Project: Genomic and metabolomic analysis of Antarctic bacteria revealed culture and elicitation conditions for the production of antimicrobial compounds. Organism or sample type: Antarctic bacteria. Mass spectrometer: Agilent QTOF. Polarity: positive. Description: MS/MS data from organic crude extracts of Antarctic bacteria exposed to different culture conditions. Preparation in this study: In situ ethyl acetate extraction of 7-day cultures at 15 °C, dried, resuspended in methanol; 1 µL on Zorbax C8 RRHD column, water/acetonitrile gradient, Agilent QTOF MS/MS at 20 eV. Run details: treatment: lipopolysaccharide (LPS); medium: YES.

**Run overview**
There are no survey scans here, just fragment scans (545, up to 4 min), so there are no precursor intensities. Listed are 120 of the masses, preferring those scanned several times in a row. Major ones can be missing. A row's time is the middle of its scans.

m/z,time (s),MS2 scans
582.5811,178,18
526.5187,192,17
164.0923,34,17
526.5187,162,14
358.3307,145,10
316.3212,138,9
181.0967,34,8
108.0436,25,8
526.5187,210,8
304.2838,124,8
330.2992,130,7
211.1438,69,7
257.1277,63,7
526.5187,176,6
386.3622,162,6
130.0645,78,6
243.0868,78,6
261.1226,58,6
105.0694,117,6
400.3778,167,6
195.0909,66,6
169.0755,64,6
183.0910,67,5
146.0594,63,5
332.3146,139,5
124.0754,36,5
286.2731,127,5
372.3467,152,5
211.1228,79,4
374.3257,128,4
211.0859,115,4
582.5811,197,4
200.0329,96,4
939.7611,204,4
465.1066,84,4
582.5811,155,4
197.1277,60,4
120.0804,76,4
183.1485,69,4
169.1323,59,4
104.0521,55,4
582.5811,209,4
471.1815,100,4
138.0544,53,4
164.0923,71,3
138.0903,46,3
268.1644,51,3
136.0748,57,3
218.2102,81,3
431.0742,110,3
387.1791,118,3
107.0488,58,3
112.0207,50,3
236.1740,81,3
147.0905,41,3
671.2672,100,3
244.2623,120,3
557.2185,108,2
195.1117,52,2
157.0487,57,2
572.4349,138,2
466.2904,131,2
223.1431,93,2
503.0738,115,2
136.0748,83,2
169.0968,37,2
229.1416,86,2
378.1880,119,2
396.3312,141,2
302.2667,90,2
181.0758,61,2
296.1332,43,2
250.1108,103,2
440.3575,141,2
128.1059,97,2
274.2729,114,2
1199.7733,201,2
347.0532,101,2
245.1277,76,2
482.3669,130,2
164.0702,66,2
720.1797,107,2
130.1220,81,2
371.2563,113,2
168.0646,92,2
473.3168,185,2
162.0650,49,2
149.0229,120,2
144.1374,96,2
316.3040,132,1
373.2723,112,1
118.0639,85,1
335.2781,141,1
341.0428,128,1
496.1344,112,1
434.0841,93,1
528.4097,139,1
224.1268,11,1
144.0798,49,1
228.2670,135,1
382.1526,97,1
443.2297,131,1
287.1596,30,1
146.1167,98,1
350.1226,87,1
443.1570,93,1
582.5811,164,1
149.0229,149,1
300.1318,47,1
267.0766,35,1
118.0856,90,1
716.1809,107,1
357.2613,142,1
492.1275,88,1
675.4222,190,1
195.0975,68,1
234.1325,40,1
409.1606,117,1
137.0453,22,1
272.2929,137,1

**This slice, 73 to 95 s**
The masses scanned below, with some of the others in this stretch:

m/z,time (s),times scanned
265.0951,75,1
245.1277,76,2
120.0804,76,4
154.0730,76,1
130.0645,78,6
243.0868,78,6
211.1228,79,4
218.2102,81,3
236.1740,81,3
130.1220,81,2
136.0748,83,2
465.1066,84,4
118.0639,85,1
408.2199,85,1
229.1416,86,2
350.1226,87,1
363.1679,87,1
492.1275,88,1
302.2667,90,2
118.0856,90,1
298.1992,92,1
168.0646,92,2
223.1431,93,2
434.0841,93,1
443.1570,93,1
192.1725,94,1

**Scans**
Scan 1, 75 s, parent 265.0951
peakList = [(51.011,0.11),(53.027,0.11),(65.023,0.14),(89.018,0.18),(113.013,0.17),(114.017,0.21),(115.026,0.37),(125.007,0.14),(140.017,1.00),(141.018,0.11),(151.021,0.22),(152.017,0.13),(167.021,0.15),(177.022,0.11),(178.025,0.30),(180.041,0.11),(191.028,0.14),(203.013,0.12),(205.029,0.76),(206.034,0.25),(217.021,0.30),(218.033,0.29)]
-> Tentative composition C16H13N2O2+. A better scan would help confirm this. Some main peaks are unassigned, so the spectrum may be mixed.

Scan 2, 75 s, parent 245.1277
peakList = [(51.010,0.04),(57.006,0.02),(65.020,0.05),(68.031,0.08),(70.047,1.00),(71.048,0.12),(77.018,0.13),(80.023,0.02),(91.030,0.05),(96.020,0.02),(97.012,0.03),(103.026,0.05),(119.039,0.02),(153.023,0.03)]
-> Tentative composition C14H17N2O2+. A better scan would help confirm this. Some main peaks are unassigned, so the spectrum may be mixed.

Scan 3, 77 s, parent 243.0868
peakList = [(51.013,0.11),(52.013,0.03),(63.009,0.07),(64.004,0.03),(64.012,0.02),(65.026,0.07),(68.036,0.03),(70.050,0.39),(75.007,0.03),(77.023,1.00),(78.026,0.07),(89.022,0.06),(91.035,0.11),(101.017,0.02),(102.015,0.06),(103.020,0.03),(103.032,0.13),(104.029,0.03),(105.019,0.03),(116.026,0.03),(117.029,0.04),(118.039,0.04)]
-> lumichrome, Cc1cc2nc3[nH]c(=O)[nH]c(=O)c3nc2cc1C; C12H10N4O2, [M+H]+. No standard was run. Class: Pteridines and derivatives. A better scan would help confirm this.
Chance of each structure for C12H10N4O2 [M+H]+: lumichrome, Cc1cc2nc3[nH]c(=O)[nH]c(=O)c3nc2cc1C, p=0.91 | none of these, p=0.09

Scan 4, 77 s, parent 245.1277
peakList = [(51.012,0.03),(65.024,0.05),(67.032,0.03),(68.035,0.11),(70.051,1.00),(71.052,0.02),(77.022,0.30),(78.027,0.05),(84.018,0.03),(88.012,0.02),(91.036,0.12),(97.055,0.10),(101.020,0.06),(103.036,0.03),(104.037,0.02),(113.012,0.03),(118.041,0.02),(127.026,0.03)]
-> Likely formula C14H16N2O2 ([M+H]+, ion C14H17N2O2+). A better scan would help confirm this.

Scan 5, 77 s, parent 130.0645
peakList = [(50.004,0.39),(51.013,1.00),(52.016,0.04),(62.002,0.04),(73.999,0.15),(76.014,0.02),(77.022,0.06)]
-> Tentative composition C9H8N+. Some main peaks are unassigned, so the spectrum may be mixed.

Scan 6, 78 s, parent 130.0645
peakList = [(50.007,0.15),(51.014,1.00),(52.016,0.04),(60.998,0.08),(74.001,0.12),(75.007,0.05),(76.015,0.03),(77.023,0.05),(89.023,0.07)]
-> Tentative composition C9H8N+. Some main peaks are unassigned, so the spectrum may be mixed.

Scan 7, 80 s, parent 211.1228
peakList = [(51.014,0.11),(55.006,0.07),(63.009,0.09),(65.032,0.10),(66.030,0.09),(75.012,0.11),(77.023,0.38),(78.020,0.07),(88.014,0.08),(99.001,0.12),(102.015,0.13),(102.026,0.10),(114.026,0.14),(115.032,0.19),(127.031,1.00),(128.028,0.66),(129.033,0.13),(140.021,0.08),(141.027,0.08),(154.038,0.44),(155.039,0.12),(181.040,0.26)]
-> Ion formula C14H15N2+; adduct and structure open. A better scan would help confirm this. Some main peaks are unassigned, so the spectrum may be mixed.

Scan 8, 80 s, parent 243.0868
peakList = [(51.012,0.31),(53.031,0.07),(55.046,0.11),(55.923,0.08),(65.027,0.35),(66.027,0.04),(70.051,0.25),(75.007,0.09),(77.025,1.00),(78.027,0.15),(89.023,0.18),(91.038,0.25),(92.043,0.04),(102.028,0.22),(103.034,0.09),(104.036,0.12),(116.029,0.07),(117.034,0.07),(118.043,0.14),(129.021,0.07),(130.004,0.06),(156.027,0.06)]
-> Likely lumichrome, Cc1cc2nc3[nH]c(=O)[nH]c(=O)c3nc2cc1C (C12H10N4O2, [M+H]+). A better scan would help confirm this.
Peak formulas, by exact mass: 117.034 C8H5O+
Chance of each structure for C12H10N4O2 [M+H]+: lumichrome, Cc1cc2nc3[nH]c(=O)[nH]c(=O)c3nc2cc1C, p=0.72 | 6,9-dimethyl-1H-benzo[g]pteridine-2,4-dione, Cc1ccc(C)c2nc3c(=O)[nH]c(=O)[nH]c3nc12, p=0.05 | Nc1nc2c(c(=O)[nH]1)N=C(c1ccccc1)CO2, p=0.03 | none of these, p=0.20

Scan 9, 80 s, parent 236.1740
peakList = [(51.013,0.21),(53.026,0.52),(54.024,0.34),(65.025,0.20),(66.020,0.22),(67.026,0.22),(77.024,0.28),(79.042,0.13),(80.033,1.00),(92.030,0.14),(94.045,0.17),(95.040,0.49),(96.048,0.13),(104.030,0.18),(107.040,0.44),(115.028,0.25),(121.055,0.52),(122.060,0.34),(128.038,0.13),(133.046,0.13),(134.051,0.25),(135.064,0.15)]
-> Tentative composition C13H22N3O+. A better scan would help confirm this. Some main peaks are unassigned, so the spectrum may be mixed.

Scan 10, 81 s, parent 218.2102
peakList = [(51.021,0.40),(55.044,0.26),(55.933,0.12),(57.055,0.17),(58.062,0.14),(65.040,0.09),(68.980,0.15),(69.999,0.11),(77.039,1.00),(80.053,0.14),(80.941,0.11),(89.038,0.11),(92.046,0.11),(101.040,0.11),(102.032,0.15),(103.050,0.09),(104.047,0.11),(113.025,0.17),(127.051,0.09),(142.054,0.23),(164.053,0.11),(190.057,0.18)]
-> Tentative composition C12H28NO2+. A better scan would help confirm this. Some main peaks are unassigned, so the spectrum may be mixed.

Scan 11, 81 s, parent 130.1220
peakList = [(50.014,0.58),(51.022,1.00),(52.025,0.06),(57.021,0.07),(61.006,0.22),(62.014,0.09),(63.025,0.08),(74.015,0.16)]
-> Tentative composition C7H16NO+.
Peak formulas, by exact mass: 51.022 C4H3+

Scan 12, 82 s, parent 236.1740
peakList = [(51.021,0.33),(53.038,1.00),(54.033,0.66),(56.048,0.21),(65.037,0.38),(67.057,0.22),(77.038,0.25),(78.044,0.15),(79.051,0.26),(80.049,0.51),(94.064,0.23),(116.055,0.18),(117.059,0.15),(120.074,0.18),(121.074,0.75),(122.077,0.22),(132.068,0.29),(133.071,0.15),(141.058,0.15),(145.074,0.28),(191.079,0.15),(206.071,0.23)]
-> Likely formula C13H21N3O ([M+H]+, ion C13H22N3O+).
Peak formulas, by exact mass: 53.038 C4H5+ | 54.033 C3H4N+ | 56.048 C3H6N+ | 65.037 C5H5+ | 77.038 C6H5+ | 80.049 C5H6N+ | 94.064 C6H8N+ | 121.074 C7H9N2+

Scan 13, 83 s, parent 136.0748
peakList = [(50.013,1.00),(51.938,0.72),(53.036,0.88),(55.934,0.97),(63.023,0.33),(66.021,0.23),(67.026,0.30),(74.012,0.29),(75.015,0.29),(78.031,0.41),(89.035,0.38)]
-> Ion formula C8H10NO+; adduct and structure open. Some main peaks are unassigned, so the spectrum may be mixed.

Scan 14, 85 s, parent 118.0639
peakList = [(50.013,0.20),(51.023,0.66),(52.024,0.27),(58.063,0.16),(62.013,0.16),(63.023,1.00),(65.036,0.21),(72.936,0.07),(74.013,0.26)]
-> Ion formula C8H8N+; adduct and structure open. A better scan would help confirm this.
Peak formulas, by exact mass: 51.023 C4H3+ loss of C4H5N | 63.023 C5H3+ loss of C3H5N

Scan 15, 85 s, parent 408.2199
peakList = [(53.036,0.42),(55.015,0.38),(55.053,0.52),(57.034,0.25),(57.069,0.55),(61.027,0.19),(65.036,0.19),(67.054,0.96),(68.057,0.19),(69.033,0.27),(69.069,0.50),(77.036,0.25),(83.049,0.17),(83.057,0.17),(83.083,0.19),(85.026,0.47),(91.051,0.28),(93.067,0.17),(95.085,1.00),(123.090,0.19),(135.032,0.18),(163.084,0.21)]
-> Fragments with one fitting formula: 69.069 C5H9+, 67.054 C5H7+, 61.027 C2H5O2+, 57.069 C4H9+, 57.034 C3H5O+, 55.053 C4H7+. No confident formula. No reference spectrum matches.

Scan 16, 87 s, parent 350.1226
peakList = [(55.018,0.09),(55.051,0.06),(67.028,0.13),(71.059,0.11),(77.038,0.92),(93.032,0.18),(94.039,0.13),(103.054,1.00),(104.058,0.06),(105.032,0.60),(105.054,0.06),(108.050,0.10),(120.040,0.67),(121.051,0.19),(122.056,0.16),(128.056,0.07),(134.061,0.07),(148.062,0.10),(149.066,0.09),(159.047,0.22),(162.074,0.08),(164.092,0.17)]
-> Fragments with one fitting formula: 105.054 C4H9O3+, 103.054 C8H7+, 71.059 C3H7N2+, 67.028 C3H3N2+, 55.018 C3H3O+. Ranked ion formulas (unconfirmed): C18H16N5O3+, score 0.12. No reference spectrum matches.

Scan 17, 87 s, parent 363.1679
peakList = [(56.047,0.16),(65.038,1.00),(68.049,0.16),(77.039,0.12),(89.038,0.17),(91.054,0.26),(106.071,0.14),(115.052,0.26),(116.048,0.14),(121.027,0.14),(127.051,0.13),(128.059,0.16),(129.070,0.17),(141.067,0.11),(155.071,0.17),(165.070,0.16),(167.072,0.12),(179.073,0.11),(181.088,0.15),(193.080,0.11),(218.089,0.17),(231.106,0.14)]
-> Fragments with one fitting formula: 129.070 C10H9+, 77.039 C6H5+. No confident formula. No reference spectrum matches.

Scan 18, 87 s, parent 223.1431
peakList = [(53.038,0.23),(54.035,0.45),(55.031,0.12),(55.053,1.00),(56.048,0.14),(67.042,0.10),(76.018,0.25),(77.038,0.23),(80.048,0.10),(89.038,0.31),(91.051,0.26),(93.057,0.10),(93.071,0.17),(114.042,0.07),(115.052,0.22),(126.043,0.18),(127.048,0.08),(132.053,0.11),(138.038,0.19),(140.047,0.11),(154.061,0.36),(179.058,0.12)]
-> Tentative composition C12H19N2O2+. A better scan would help confirm this.
Peak formulas, by exact mass: 53.038 C4H5+ | 54.035 C3H4N+ | 55.031 C2H3N2+ | 55.053 C4H7+ | 56.048 C3H6N+ | 77.038 C6H5+ | 80.048 C5H6N+ | 89.038 C7H5+ | 91.051 C2H7N2O2+

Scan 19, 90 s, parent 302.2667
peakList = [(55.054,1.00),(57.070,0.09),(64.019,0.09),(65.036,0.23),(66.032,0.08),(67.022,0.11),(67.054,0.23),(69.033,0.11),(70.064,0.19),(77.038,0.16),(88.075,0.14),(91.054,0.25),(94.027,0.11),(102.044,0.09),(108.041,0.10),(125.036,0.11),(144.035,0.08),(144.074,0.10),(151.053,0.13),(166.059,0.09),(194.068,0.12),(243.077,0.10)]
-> Fragments with one fitting formula: 91.054 C7H7+, 88.075 C4H10NO+, 70.064 C4H8N+, 64.019 C4H2N+, 57.070 C4H9+, 55.054 C4H7+. Ranked ion formulas (unconfirmed): C17H36NO3+, score 0.42. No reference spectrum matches.

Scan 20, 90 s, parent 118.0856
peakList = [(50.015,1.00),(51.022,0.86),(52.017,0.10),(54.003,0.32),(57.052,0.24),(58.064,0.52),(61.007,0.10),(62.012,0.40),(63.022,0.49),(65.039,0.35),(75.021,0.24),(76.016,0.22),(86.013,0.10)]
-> Tentative composition C5H12NO2+.
Peak formulas, by exact mass: 51.022 C4H3+ | 58.064 C3H8N+ loss of C2H4O2 | 65.039 C5H5+ loss of 2 H2O + NH3

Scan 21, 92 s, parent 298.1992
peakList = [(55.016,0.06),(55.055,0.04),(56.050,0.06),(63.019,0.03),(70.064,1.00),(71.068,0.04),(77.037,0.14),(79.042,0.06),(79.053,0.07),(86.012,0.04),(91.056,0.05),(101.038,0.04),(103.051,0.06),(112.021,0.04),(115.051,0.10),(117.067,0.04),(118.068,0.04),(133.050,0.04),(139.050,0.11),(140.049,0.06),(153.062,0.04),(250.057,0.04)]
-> Tentative composition C16H28NO4+.
Peak formulas, by exact mass: 56.050 C3H6N+ | 70.064 C4H8N+ | 77.037 C6H5+ | 79.053 C6H7+ | 140.049 C10H6N+

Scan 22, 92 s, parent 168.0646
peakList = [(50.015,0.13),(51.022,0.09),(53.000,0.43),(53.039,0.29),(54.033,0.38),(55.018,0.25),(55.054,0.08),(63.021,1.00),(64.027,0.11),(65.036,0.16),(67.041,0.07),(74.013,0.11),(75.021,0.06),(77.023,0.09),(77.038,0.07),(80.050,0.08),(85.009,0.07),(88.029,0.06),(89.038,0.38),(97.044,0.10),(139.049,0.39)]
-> Tentative composition C8H10NO3+.
Peak formulas, by exact mass: 51.022 C4H3+ | 53.000 C3HO+ | 53.039 C4H5+ | 54.033 C3H4N+ | 55.018 C3H3O+ | 55.054 C4H7+ | 63.021 C5H3+ | 77.023 C2H5O3+ loss of C6H5N | 77.038 C6H5+ loss of C2H5NO3 | 80.050 C5H6N+ loss of C3H4O3 | 89.038 C7H5+ loss of CH5NO3

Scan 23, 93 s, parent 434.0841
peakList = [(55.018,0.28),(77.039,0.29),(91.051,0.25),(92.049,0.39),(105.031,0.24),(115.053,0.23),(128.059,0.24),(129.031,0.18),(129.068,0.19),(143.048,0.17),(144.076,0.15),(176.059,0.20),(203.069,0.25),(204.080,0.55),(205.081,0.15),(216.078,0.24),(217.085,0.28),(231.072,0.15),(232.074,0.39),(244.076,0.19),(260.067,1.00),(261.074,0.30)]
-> Fragments with one fitting formula: 92.049 C6H6N+, 77.039 C6H5+, 55.018 C3H3O+. Ranked ion formulas (unconfirmed): C21H17NNaO8+, score 0.10. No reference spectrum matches.

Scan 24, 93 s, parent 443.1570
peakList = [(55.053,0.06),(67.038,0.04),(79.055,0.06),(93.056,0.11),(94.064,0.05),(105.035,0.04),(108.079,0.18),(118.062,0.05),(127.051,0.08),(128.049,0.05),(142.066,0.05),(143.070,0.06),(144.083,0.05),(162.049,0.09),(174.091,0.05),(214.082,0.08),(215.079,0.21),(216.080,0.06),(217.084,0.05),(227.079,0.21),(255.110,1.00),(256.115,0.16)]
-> Fragments with one fitting formula: 142.066 C10H8N+, 79.055 C6H7+, 55.053 C4H7+. No confident formula. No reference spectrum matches.

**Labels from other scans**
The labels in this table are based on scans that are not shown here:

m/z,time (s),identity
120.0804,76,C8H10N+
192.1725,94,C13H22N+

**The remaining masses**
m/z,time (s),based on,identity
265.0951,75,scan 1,tentatively C16H13N2O2+ (the spectrum may be mixed)
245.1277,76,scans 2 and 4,probably C14H16N2O2 [M+H]+
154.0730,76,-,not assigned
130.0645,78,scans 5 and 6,tentatively C9H8N+ (the spectrum may be mixed)
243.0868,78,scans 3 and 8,"likely lumichrome, C12H10N4O2 [M+H]+"
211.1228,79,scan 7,probably C14H15N2+ (the spectrum may be mixed)
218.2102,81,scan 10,tentatively C12H28NO2+ (the spectrum may be mixed)
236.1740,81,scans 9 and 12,probably C13H21N3O [M+H]+
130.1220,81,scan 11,tentatively C7H16NO+
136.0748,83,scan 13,probably C8H10NO+ (the spectrum may be mixed)
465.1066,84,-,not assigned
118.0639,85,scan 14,probably C8H8N+
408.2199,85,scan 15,not assigned
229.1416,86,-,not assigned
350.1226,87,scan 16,not assigned
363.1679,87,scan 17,not assigned
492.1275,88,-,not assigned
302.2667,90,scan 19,not assigned
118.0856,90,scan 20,tentatively C5H12NO2+
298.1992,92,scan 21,tentatively C16H28NO4+
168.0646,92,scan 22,tentatively C8H10NO3+
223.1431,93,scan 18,tentatively C12H19N2O2+
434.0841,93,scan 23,not assigned
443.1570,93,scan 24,not assigned